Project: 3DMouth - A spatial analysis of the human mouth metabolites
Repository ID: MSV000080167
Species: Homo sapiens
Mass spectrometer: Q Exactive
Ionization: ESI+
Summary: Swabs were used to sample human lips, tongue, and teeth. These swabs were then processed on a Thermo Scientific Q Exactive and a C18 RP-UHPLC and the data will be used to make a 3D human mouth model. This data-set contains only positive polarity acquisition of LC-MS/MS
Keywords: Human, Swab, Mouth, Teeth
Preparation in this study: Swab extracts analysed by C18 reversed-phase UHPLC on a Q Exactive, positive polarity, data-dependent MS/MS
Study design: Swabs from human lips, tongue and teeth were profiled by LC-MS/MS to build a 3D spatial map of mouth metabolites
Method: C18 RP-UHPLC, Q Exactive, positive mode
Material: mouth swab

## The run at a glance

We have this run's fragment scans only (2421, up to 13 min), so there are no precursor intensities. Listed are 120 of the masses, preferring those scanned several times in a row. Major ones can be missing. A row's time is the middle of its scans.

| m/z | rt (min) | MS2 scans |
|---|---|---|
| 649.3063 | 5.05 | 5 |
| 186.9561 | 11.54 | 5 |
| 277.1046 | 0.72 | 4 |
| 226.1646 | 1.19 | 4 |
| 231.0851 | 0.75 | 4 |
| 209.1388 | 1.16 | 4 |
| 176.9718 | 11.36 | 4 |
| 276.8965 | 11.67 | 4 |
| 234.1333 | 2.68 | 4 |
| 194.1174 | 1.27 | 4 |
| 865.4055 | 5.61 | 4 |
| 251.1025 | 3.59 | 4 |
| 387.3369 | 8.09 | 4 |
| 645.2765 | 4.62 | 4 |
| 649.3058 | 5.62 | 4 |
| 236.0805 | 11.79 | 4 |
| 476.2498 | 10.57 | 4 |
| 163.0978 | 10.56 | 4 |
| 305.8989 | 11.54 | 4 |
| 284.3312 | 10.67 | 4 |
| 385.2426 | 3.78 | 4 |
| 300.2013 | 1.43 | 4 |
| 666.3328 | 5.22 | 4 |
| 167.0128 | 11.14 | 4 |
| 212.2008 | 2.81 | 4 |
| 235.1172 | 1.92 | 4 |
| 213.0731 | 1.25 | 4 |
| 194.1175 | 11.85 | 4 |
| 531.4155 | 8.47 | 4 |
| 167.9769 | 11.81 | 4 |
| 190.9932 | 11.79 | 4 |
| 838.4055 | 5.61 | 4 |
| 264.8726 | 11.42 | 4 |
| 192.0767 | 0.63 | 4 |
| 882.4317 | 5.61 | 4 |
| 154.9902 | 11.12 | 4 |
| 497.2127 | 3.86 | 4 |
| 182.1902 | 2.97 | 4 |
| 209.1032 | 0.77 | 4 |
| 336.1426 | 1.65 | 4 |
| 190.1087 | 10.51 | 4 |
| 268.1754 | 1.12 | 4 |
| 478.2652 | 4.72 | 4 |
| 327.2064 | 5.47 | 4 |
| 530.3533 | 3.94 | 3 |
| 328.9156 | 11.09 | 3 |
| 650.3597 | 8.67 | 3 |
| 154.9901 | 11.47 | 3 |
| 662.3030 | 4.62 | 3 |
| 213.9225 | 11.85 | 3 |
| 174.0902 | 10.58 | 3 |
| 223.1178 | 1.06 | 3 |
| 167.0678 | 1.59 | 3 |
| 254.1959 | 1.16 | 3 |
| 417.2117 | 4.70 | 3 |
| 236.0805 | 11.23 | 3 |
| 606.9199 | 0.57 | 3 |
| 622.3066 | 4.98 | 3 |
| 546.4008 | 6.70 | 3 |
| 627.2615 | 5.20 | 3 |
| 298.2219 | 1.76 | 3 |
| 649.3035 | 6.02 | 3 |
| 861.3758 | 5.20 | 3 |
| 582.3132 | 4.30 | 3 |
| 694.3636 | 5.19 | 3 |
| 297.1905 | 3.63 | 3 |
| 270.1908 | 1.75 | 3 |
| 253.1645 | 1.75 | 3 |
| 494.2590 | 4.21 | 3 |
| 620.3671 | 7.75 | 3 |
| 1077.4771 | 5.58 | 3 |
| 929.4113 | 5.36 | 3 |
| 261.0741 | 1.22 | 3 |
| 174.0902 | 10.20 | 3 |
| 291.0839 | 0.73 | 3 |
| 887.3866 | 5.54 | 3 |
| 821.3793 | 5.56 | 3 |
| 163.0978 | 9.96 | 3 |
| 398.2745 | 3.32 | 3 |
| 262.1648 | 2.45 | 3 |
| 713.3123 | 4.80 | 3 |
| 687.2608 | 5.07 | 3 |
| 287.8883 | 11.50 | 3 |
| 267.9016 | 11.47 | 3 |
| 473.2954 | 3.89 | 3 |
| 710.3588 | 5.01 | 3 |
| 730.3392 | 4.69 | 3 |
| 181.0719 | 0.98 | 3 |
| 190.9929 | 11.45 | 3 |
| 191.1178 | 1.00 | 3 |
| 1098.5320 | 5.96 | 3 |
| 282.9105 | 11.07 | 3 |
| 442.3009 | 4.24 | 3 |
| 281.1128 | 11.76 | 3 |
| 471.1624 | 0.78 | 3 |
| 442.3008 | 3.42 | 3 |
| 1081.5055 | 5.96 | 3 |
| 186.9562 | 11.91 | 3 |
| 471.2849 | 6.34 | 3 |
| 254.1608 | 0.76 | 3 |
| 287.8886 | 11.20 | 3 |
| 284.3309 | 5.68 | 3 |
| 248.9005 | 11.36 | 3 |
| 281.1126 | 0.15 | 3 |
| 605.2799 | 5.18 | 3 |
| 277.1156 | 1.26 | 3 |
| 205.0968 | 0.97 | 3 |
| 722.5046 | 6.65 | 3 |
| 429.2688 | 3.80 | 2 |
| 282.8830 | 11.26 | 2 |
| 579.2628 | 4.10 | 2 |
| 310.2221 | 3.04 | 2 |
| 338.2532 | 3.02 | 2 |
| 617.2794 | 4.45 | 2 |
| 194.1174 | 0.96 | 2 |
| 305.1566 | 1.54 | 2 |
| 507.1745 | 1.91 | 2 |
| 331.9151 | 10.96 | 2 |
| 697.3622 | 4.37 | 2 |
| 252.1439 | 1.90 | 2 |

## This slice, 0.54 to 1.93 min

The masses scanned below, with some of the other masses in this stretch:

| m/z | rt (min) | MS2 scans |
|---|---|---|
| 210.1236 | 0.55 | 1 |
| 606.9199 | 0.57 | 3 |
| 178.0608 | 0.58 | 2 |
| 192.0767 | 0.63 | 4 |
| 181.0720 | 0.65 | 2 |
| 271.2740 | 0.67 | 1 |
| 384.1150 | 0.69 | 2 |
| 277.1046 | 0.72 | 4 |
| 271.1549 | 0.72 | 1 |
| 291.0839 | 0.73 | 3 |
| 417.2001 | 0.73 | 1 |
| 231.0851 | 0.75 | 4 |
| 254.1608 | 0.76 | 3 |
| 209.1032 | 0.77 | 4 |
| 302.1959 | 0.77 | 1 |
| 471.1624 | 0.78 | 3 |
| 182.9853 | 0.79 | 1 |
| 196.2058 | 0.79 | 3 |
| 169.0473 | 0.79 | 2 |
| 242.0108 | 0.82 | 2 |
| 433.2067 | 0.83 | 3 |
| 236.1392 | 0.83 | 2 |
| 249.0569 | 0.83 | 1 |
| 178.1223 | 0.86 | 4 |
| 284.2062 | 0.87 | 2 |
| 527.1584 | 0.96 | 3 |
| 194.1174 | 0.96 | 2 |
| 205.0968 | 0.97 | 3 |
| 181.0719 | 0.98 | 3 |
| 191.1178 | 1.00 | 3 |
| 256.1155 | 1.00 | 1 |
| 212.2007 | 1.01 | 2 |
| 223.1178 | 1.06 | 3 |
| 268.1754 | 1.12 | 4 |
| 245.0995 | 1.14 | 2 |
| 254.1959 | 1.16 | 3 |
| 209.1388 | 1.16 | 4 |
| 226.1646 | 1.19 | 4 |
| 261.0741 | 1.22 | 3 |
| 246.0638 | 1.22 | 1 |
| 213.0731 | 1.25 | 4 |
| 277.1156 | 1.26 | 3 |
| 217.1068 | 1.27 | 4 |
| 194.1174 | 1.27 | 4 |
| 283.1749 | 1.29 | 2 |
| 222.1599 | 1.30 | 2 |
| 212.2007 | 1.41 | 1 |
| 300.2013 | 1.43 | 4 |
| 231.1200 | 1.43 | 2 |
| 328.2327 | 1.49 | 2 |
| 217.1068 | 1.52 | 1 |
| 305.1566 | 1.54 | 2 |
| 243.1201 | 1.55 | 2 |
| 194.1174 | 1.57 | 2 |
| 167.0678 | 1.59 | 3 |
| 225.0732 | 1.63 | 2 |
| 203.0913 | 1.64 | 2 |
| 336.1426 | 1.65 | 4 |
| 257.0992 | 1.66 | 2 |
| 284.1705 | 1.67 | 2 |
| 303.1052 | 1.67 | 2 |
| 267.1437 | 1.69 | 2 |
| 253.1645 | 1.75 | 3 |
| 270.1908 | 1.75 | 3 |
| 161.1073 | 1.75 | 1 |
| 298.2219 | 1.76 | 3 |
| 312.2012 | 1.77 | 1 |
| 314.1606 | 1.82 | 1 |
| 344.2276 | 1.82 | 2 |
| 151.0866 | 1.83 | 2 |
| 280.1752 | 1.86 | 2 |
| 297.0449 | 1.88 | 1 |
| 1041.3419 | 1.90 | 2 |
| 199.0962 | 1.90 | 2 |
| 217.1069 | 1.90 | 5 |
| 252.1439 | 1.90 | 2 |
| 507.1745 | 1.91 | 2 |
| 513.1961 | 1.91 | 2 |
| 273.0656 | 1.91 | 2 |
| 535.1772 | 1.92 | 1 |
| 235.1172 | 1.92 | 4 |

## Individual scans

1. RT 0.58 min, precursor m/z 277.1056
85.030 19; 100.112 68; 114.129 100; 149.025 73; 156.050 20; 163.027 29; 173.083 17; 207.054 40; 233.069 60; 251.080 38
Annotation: Fragments with one fitting formula: 114.129 C7H16N+, 100.112 C6H14N+, 85.030 C4H5O2+.

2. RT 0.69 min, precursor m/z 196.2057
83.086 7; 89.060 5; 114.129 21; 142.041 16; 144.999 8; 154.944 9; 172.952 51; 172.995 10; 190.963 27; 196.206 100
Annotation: Best ion formula, uncertain: C13H26N+.

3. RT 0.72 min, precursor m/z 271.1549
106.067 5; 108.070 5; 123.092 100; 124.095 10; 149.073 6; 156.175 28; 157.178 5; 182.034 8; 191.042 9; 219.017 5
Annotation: Best ion formula, uncertain: C15H19N4O+.
Candidates for C15H18N4O [M+H]+, with the chance of each: 16% 1,3-bis(5-amino-2-methylphenyl)urea, Cc1ccc(N)cc1NC(=O)Nc1cc(N)ccc1C; 6% 1,3-bis(3-amino-4-methylphenyl)urea, Cc1ccc(NC(=O)Nc2ccc(C)c(N)c2)cc1N; 78% something else
Fragment ions: 123.092: C7H11N2+ loss of C8H8N2O; 106.067: C7H8N+ loss of C8H11N3O

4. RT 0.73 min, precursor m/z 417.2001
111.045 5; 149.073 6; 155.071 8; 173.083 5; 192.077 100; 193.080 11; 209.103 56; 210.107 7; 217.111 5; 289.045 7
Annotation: Best ion formula, uncertain: C18H25N8O4+. Another ion of the same compound would help confirm this.
Fragment ions: 289.045: C9H5N8O4+ loss of C9H20; 209.103: C9H13N4O2+; 192.077: C9H10N3O2+; 173.083: C9H9N4+; 149.073: C8H9N2O+; 111.045: C6H7O2+

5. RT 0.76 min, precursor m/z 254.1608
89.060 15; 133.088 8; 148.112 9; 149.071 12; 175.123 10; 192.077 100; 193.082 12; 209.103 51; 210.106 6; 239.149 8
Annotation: Neutral losses: C2H7N to 209.103. Fragments with one fitting formula: 89.060 C4H9O2+.

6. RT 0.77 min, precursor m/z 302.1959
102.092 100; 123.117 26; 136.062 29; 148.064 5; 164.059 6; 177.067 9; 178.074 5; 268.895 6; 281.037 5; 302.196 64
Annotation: Tentatively CC1(C)CC(OC(=O)CCC(=O)O)CC(C)(C)N1CCO (C15H27NO5, [M+H]+).
Candidates for C15H27NO5 [M+H]+, with the chance of each: 61% CC1(C)CC(OC(=O)CCC(=O)O)CC(C)(C)N1CCO; 5% CC1(C)CC(O)CC(C)(C)N1CCOC(=O)CCC(=O)O; 4% CCON1C(C)(C)CC(OC(=O)CCC(=O)O)CC1(C)C; 3% CC(O)N1C(C)(C)CC(OC(=O)CCC(=O)O)CC1(C)C; 27% something else
Fragment ions: 302.196: C15H28NO5+ precursor; 136.062: C4H10NO4+ loss of C11H18O; 123.117: C9H15+ loss of C6H13NO5; 102.092: C5H12NO+

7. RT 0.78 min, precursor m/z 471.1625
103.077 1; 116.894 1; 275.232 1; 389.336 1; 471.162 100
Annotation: Ion formula C20H32KO10+; adduct and structure open. Another ion of the same compound would help confirm this.

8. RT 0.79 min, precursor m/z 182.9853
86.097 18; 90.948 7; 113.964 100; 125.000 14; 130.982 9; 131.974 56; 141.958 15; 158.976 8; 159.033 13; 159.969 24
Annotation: Reads as inorganic or metal-containing ion.

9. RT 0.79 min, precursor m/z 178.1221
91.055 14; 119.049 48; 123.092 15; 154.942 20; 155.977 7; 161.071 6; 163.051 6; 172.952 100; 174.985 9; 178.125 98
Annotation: Neutral losses: C3H9N to 119.049. Fragments with one fitting formula: 123.092 C7H11N2+, 91.055 C7H7+.

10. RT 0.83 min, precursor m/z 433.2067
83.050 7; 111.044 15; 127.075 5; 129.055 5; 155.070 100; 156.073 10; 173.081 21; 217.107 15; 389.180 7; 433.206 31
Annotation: Tentatively 1,4,7,14,17,20-hexaoxacyclohexacosane-8,13,21,26-tetrone, O=C1CCCCC(=O)OCCOCCOC(=O)CCCCC(=O)OCCOCCO1 (C20H32O10, [M+H]+). Class: Carboxylic acids and derivatives.
Candidates for C20H32O10 [M+H]+, with the chance of each: 67% 1,4,7,14,17,20-hexaoxacyclohexacosane-8,13,21,26-tetrone, O=C1CCCCC(=O)OCCOCCOC(=O)CCCCC(=O)OCCOCCO1; 33% something else
Fragment ions: 433.206: C20H33O10+ precursor; 389.180: C18H29O9+ loss of C2H4O; 217.107: C10H17O5+; 173.081: C8H13O4+; 129.055: C6H9O3+; 127.075: C7H11O2+; 111.044: C6H7O2+; 83.050: C5H7O+

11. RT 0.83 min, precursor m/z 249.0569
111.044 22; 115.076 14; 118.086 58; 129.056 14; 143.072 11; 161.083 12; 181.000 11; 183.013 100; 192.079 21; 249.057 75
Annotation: Not annotated.

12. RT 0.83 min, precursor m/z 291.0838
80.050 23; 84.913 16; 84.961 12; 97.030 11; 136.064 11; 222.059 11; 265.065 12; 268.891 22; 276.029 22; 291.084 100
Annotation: Fragments with one fitting formula: 97.030 C5H5O2+, 80.050 C5H6N+.

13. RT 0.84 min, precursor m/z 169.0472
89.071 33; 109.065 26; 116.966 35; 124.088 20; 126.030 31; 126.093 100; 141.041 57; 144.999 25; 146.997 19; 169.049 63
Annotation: Fragments with one fitting formula: 89.071 C3H9N2O+.

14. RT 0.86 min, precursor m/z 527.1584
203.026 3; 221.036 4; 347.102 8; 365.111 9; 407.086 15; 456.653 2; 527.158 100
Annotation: [M+Na]+ of C18H32O16; a weak lead is Melezitose, OCC1OC(OC2C(O)C(CO)OC2(CO)OC2OC(CO)C(O)C(O)C2O)C(O)C(O)C1O or something close to it. Class: Organooxygen compounds.
Fragment ions: 527.158: C18H32NaO16+ precursor; 407.086: C15H19O13+; 365.111: C14H21O11+

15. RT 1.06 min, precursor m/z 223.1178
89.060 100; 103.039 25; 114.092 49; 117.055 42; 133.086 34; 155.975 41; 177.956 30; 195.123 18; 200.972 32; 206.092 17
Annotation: Ion formula C9H19O6+; adduct and structure open. Possibly formed in the source.
Fragment ions: 195.123: C8H19O5+ loss of CO; 117.055: C5H9O3+ loss of C4H10O3; 103.039: C4H7O3+ loss of C5H12O3; 89.060: C4H9O2+ loss of C5H10O4

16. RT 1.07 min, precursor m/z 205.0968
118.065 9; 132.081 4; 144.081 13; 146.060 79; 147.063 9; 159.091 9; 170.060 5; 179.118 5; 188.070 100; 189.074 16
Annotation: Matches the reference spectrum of Tryptophan. Formula C11H12N2O2, ion [M+H]+, structure NC(Cc1c[nH]c2ccccc12)C(=O)O. Alternative with the same formula: O=C(O)CNCc1c[nH]c2ccccc12. (Organoheterocyclic compounds > Indoles and derivatives).
Fragment ions: 188.070: C11H10NO2+ loss of NH3; 170.060: C11H8NO+ loss of H2O + NH3; 159.091: C10H11N2+ loss of CH2O2; 146.060: C9H8NO+ loss of C2H5NO; 144.081: C10H10N+ loss of CH3NO2; 132.081: C9H10N+ loss of C2H3NO2; 118.065: C8H8N+ loss of C3H5NO2

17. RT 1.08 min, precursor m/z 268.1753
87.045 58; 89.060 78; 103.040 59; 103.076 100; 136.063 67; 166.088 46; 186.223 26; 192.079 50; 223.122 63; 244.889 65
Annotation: Ion formula C11H26NO6+; adduct and structure open.
Fragment ions: 166.088: C9H12NO2+; 103.076: C5H11O2+ loss of C6H15NO4; 103.040: C4H7O3+; 89.060: C4H9O2+ loss of C7H17NO4; 87.045: C4H7O2+

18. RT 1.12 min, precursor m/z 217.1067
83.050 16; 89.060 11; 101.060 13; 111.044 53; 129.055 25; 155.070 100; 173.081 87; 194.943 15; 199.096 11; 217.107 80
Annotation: Ion formula C10H17O5+; adduct and structure open.
Fragment ions: 217.107: C10H17O5+ precursor; 199.096: C10H15O4+ loss of H2O; 173.081: C8H13O4+ loss of C2H4O; 129.055: C6H9O3+ loss of C4H8O2; 111.044: C6H7O2+ loss of C4H10O3; 101.060: C5H9O2+ loss of C5H8O3; 89.060: C4H9O2+ loss of C6H8O3; 83.050: C5H7O+ loss of C5H10O4

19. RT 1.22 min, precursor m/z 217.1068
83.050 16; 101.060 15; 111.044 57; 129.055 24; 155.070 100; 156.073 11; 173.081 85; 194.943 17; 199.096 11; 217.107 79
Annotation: Ion formula C10H17O5+; adduct and structure open.
Fragment ions: 217.107: C10H17O5+ precursor; 199.096: C10H15O4+ loss of H2O; 173.081: C8H13O4+ loss of C2H4O; 129.055: C6H9O3+ loss of C4H8O2; 111.044: C6H7O2+ loss of C4H10O3; 101.060: C5H9O2+ loss of C5H8O3; 83.050: C5H7O+ loss of C5H10O4

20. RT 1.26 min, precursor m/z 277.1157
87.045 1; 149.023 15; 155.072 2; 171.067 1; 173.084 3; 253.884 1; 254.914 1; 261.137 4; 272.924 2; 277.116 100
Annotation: Ion C12H18N2NaO4+, likely [M+Na]+ of C12H18N2O4; structure open. Class: Benzene and substituted derivatives. Another ion of the same compound would help confirm this.
Fragment ions: 277.116: C12H18N2NaO4+ precursor; 171.067: C8H11O4+ loss of C4H7N2Na; 149.023: C8H5O3+; 87.045: C4H7O2+ loss of C8H11N2NaO2

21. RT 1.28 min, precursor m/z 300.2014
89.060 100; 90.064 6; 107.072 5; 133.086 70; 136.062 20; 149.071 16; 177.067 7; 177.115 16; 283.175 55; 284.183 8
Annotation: Ion formula C12H30NO7+; adduct and structure open.
Fragment ions: 283.175: C12H27O7+ loss of NH3; 107.072: C4H11O3+ loss of C8H19NO4; 89.060: C4H9O2+

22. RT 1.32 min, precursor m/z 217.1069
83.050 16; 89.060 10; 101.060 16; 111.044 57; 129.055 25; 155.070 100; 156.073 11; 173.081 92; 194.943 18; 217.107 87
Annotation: Ion formula C10H17O5+; adduct and structure open.
Fragment ions: 217.107: C10H17O5+ precursor; 173.081: C8H13O4+ loss of C2H4O; 129.055: C6H9O3+ loss of C4H8O2; 111.044: C6H7O2+ loss of C4H10O3; 101.060: C5H9O2+ loss of C5H8O3; 89.060: C4H9O2+ loss of C6H8O3; 83.050: C5H7O+ loss of C5H10O4

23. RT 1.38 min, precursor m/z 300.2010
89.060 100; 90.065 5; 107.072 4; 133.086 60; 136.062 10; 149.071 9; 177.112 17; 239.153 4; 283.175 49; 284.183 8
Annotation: [M+NH4]+ of C12H26O7: Hexaethylene glycol, OCCOCCOCCOCCOCCOCCO. Class: Organooxygen compounds.
Candidates for C12H26O7 [M+NH4]+, with the chance of each: 93% Hexaethylene glycol, OCCOCCOCCOCCOCCOCCO; 7% something else
Fragment ions: 283.175: C12H27O7+ loss of NH3; 107.072: C4H11O3+ from *OCCOCCO; 89.060: C4H9O2+ from *CCOCCO

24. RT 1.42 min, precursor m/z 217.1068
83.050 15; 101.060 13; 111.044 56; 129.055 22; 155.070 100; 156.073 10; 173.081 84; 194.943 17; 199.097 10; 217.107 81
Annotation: Ion formula C10H17O5+; adduct and structure open.
Fragment ions: 217.107: C10H17O5+ precursor; 199.097: C10H15O4+ loss of H2O; 173.081: C8H13O4+ loss of C2H4O; 129.055: C6H9O3+ loss of C4H8O2; 111.044: C6H7O2+ loss of C4H10O3; 101.060: C5H9O2+ loss of C5H8O3; 83.050: C5H7O+ loss of C5H10O4

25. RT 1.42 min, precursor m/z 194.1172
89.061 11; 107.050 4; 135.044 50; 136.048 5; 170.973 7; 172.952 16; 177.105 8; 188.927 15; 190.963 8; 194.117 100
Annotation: Ion formula C11H16NO2+; adduct and structure open.
Fragment ions: 194.117: C11H16NO2+ precursor; 135.044: C8H7O2+ loss of C3H9N; 107.050: C7H7O+ loss of C4H9NO

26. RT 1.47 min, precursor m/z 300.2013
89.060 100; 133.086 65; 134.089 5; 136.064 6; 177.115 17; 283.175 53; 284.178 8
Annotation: [M+NH4]+ of C12H26O7: Hexaethylene glycol, OCCOCCOCCOCCOCCOCCO. Class: Organooxygen compounds.
Candidates for C12H26O7 [M+NH4]+, with the chance of each: 93% Hexaethylene glycol, OCCOCCOCCOCCOCCOCCO; 7% something else
Fragment ions: 283.175: C12H27O7+ loss of NH3; 89.060: C4H9O2+ from *CCOCCO

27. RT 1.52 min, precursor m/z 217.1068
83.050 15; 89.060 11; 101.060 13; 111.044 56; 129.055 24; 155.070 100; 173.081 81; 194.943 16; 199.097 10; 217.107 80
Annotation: Ion formula C10H17O5+; adduct and structure open.
Fragment ions: 217.107: C10H17O5+ precursor; 199.097: C10H15O4+ loss of H2O; 173.081: C8H13O4+ loss of C2H4O; 129.055: C6H9O3+ loss of C4H8O2; 111.044: C6H7O2+ loss of C4H10O3; 101.060: C5H9O2+ loss of C5H8O3; 89.060: C4H9O2+ loss of C6H8O3; 83.050: C5H7O+ loss of C5H10O4

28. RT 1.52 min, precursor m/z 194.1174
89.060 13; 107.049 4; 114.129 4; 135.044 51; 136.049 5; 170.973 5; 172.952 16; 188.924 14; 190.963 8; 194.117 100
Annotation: Ion formula C11H16NO2+; adduct and structure open.
Fragment ions: 194.117: C11H16NO2+ precursor; 135.044: C8H7O2+ loss of C3H9N; 107.049: C7H7O+ loss of C4H9NO

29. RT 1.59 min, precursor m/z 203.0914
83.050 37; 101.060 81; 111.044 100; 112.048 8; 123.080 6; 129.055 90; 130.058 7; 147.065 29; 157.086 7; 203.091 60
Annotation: Ion C9H15O5+, likely [M+H]+ of C9H14O5; structure open.
Candidates, with the chance of each: 9% 6-(2,3-dihydroxypropoxy)-6-oxohexanoic acid, O=C(O)CCCCC(=O)OCC(O)CO as [M+H-H2O]+; 3% 6-(oxiran-2-ylmethoxy)-6-oxohexanoic acid, O=C(O)CCCCC(=O)OCC1CO1 as [M+H]+; 3% O=C1CCCCC(=O)OCC(O)CO1 as [M+H]+ (in silico); 85% something else
Fragment ions: 203.091: C9H15O5+ precursor; 157.086: C8H13O3+ loss of CH2O2; 147.065: C6H11O4+ loss of C3H4O; 129.055: C6H9O3+ loss of C3H6O2; 123.080: C8H11O+ loss of CH4O4; 111.044: C6H7O2+ loss of C3H8O3; 101.060: C5H9O2+ loss of C4H6O3; 83.050: C5H7O+ loss of C4H8O4

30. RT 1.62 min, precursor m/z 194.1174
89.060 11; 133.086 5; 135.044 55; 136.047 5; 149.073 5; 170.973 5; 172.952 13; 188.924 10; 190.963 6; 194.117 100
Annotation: Ion formula C11H16NO2+; adduct and structure open.
Fragment ions: 194.117: C11H16NO2+ precursor; 135.044: C8H7O2+ loss of C3H9N

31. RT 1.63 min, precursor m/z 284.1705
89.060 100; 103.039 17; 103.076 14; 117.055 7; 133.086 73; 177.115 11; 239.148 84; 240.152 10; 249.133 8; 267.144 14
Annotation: Ion C11H26NO7+, likely [M+NH4]+ of C11H22O7; structure open.
Candidates for C11H22O7 [M+NH4]+, with the chance of each: 18% O=COCCOCCOCCOCCOCCO (in silico); 82% something else
Fragment ions: 267.144: C11H23O7+ loss of NH3; 249.133: C11H21O6+ loss of H2O + NH3; 239.148: C10H23O6+ loss of CH3NO; 117.055: C5H9O3+; 103.076: C5H11O2+ loss of C6H15NO5; 103.039: C4H7O3+; 89.060: C4H9O2+ loss of C7H17NO5

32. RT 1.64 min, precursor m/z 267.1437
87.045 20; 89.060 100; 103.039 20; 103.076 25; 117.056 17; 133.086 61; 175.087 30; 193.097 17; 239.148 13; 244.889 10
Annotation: Comes out with scan 31, and the two masses fit one molecule, C11H22O7, as [M+NH4]+ there and [M+H]+ here. So this ion is probably C11H23O7+.
Candidates for C11H22O7 [M+H]+, with the chance of each: 11% O=COCCOCCOCCOCCOCCO (in silico); 89% something else
Fragment ions: 239.148: C10H23O6+ loss of CO; 117.056: C5H9O3+ loss of C6H14O4; 103.076: C5H11O2+ loss of C6H12O5; 103.039: C4H7O3+ loss of C7H16O4; 89.060: C4H9O2+ loss of C7H14O5; 87.045: C4H7O2+ loss of C7H16O5

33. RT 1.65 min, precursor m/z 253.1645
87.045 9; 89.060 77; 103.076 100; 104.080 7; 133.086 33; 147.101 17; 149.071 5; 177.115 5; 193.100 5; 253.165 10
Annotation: Ion C11H25O6+, likely [M+H]+ of C11H24O6; structure open. Class: Organooxygen compounds.
Candidates for C11H24O6 [M+H]+, with the chance of each: 19% 2,5,8,11,14-Pentaoxahexadecan-16-ol, COCCOCCOCCOCCOCCO; 81% something else
Fragment ions: 253.165: C11H25O6+ precursor; 147.101: C7H15O3+ loss of C4H10O3; 103.076: C5H11O2+ loss of C6H14O4; 89.060: C4H9O2+ loss of C7H16O4; 87.045: C4H7O2+

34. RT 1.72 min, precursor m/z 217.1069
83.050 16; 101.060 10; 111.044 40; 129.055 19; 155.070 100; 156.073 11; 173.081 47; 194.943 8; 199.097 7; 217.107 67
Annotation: Ion formula C10H17O5+; adduct and structure open.
Fragment ions: 217.107: C10H17O5+ precursor; 199.097: C10H15O4+ loss of H2O; 173.081: C8H13O4+ loss of C2H4O; 129.055: C6H9O3+ loss of C4H8O2; 111.044: C6H7O2+ loss of C4H10O3; 101.060: C5H9O2+ loss of C5H8O3; 83.050: C5H7O+ loss of C5H10O4

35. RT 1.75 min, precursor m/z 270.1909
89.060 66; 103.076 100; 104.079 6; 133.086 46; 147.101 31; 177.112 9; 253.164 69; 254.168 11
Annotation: Comes out with scan 33, and together they fit one molecule, C11H24O6, as [M+H]+ there and [M+NH4]+ here. [M+NH4]+ of C11H24O6: 2,5,8,11,14-Pentaoxahexadecan-16-ol, COCCOCCOCCOCCOCCO. Class: Organooxygen compounds.
Candidates for C11H24O6 [M+NH4]+, with the chance of each: 95% 2,5,8,11,14-Pentaoxahexadecan-16-ol, COCCOCCOCCOCCOCCO; 5% something else
Fragment ions: 253.164: C11H25O6+ loss of NH3; 177.112: C8H17O4+; 147.101: C7H15O3+ from *CCOCCOCCOC; 103.076: C5H11O2+ from *CCOCCOC; 89.060: C4H9O2+

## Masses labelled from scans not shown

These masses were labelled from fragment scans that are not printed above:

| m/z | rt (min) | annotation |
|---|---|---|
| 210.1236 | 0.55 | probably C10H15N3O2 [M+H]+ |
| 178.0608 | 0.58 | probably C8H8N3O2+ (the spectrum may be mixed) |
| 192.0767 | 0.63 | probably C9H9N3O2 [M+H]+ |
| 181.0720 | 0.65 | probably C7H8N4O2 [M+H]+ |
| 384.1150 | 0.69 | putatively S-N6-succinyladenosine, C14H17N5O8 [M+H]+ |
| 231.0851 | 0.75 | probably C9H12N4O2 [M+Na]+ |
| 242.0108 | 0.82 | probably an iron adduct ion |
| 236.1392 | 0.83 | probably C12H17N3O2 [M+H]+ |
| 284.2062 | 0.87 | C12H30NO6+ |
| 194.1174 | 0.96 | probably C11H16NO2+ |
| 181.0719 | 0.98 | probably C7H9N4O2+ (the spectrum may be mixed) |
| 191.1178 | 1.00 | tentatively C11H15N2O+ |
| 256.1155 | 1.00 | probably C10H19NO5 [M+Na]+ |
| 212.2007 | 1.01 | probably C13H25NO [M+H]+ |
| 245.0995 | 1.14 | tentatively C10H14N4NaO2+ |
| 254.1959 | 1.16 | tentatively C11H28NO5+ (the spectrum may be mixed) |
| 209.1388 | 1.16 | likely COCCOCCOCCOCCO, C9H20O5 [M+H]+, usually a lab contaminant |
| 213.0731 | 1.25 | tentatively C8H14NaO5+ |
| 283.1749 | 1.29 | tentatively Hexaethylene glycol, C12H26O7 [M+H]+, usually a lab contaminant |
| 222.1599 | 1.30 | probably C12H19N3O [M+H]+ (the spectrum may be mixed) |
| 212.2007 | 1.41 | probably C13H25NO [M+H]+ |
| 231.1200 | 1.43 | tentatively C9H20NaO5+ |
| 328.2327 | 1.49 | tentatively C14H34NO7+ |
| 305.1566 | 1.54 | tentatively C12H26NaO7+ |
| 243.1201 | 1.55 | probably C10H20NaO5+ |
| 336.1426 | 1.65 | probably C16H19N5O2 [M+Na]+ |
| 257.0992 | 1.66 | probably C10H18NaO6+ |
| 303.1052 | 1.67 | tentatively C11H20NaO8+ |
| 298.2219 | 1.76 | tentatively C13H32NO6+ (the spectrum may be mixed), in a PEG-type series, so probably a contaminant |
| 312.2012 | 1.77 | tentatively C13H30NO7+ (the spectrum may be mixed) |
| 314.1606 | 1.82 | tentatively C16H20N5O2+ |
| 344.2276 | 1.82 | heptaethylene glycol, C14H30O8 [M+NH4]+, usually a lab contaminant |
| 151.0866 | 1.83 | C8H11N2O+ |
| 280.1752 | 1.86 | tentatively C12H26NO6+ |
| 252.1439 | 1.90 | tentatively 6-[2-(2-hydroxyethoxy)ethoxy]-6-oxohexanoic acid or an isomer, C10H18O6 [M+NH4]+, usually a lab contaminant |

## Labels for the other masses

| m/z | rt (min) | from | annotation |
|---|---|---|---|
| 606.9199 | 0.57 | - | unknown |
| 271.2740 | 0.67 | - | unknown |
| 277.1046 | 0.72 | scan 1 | unknown |
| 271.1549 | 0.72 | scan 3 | tentatively C15H19N4O+ |
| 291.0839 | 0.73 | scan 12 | unknown |
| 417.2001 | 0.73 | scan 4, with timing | probably [2M+H]+ of the molecule that gives 231.0851 (C9H12N4O2) |
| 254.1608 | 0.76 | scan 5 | unknown |
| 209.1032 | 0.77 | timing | probably [M+H]+ of the molecule that gives 231.0851 (C9H12N4O2) |
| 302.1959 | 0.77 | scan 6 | tentatively CC1(C)CC(OC(=O)CCC(=O)O)CC(C)(C)N1CCO, C15H27NO5 [M+H]+, usually a lab contaminant |
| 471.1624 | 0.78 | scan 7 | probably C20H32KO10+ |
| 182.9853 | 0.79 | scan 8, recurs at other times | probably an inorganic or metal-containing ion (perhaps background, or a peak's tail) |
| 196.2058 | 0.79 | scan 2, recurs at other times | tentatively C13H26N+ (perhaps background, or a peak's tail) |
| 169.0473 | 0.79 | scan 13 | unknown |
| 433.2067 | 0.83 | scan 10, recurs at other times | tentatively 1,4,7,14,17,20-hexaoxacyclohexacosane-8,13,21,26-tetrone, C20H32O10 [M+H]+, usually a lab contaminant (perhaps background, or a peak's tail) |
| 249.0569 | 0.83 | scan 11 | unknown |
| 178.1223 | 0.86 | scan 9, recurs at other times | unknown (perhaps background, or a peak's tail) |
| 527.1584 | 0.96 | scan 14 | tentatively Melezitose or an isomer, C18H32O16 [M+Na]+ |
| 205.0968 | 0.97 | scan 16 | putatively Tryptophan or an isomer, C11H12N2O2 [M+H]+ |
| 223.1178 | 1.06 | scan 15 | C9H19O6+ |
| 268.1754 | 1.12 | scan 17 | C11H26NO6+ |
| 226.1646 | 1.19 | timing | probably [M+NH4]+ of the molecule that gives 209.1388 (likely COCCOCCOCCOCCO), usually a lab contaminant |
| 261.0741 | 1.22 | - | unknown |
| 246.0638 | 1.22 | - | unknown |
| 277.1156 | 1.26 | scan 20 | probably C12H18N2O4 [M+Na]+ |
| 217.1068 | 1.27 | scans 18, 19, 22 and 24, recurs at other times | C10H17O5+ (perhaps background, or a peak's tail) |
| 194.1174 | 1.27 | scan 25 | C11H16NO2+ |
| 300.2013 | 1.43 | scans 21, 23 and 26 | Hexaethylene glycol, C12H26O7 [M+NH4]+, usually a lab contaminant |
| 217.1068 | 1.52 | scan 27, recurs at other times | C10H17O5+ (perhaps background, or a peak's tail) |
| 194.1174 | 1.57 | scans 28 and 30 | C11H16NO2+ |
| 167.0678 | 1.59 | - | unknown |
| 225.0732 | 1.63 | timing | probably [M+Na]+ of the molecule that gives 203.0913 (C9H14O5) |
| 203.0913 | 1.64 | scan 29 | probably C9H14O5 [M+H]+ |
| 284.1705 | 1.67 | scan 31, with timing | probably [M+NH4]+ of the molecule that gives 267.1437 (C11H22O7) |
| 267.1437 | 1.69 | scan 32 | probably C11H22O7 [M+H]+ |
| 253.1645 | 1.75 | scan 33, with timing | probably [M+H]+ of the molecule that gives 270.1908 (2,5,8,11,14-Pentaoxahexadecan-16-ol), usually a lab contaminant |
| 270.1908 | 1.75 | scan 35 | 2,5,8,11,14-Pentaoxahexadecan-16-ol, C11H24O6 [M+NH4]+, usually a lab contaminant |
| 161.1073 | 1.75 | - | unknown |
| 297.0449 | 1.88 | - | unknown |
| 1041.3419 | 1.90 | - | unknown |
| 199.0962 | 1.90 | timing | probably [M+H-2H2O]+ of the molecule that gives 252.1439 (C10H18O6), usually a lab contaminant |
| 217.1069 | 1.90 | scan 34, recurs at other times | C10H17O5+ (perhaps background, or a peak's tail) |
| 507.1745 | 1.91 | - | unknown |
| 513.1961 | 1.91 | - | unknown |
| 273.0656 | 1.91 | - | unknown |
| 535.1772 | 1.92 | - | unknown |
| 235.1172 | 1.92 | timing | probably [M+H]+ of the molecule that gives 252.1439 (C10H18O6), usually a lab contaminant |

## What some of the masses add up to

- At 0.75 min, 3 masses probably come from one molecule, C9H12N4O2: 231.0851 [M+Na]+, 209.1032 [M+H]+ and 417.2001 [2M+H]+.
- At 1.16 min, 2 masses probably come from one molecule, likely COCCOCCOCCOCCO (C9H20O5), usually a lab contaminant: 209.1388 [M+H]+ and 226.1646 [M+NH4]+.
- At 1.64 min, 2 masses probably come from one molecule, C9H14O5: 203.0913 [M+H]+ and 225.0732 [M+Na]+.
- At 1.69 min, 2 masses probably come from one molecule, C11H22O7: 267.1437 [M+H]+ and 284.1705 [M+NH4]+.
- At 1.75 min, 2 masses probably come from one molecule, 2,5,8,11,14-Pentaoxahexadecan-16-ol (C11H24O6), usually a lab contaminant: 270.1908 [M+NH4]+ and 253.1645 [M+H]+.
- At 1.90 min, 3 masses probably come from one molecule, tentatively 6-[2-(2-hydroxyethoxy)ethoxy]-6-oxohexanoic acid or an isomer (C10H18O6), usually a lab contaminant: 252.1439 [M+NH4]+, 235.1172 [M+H]+ and 199.0962 [M+H-2H2O]+.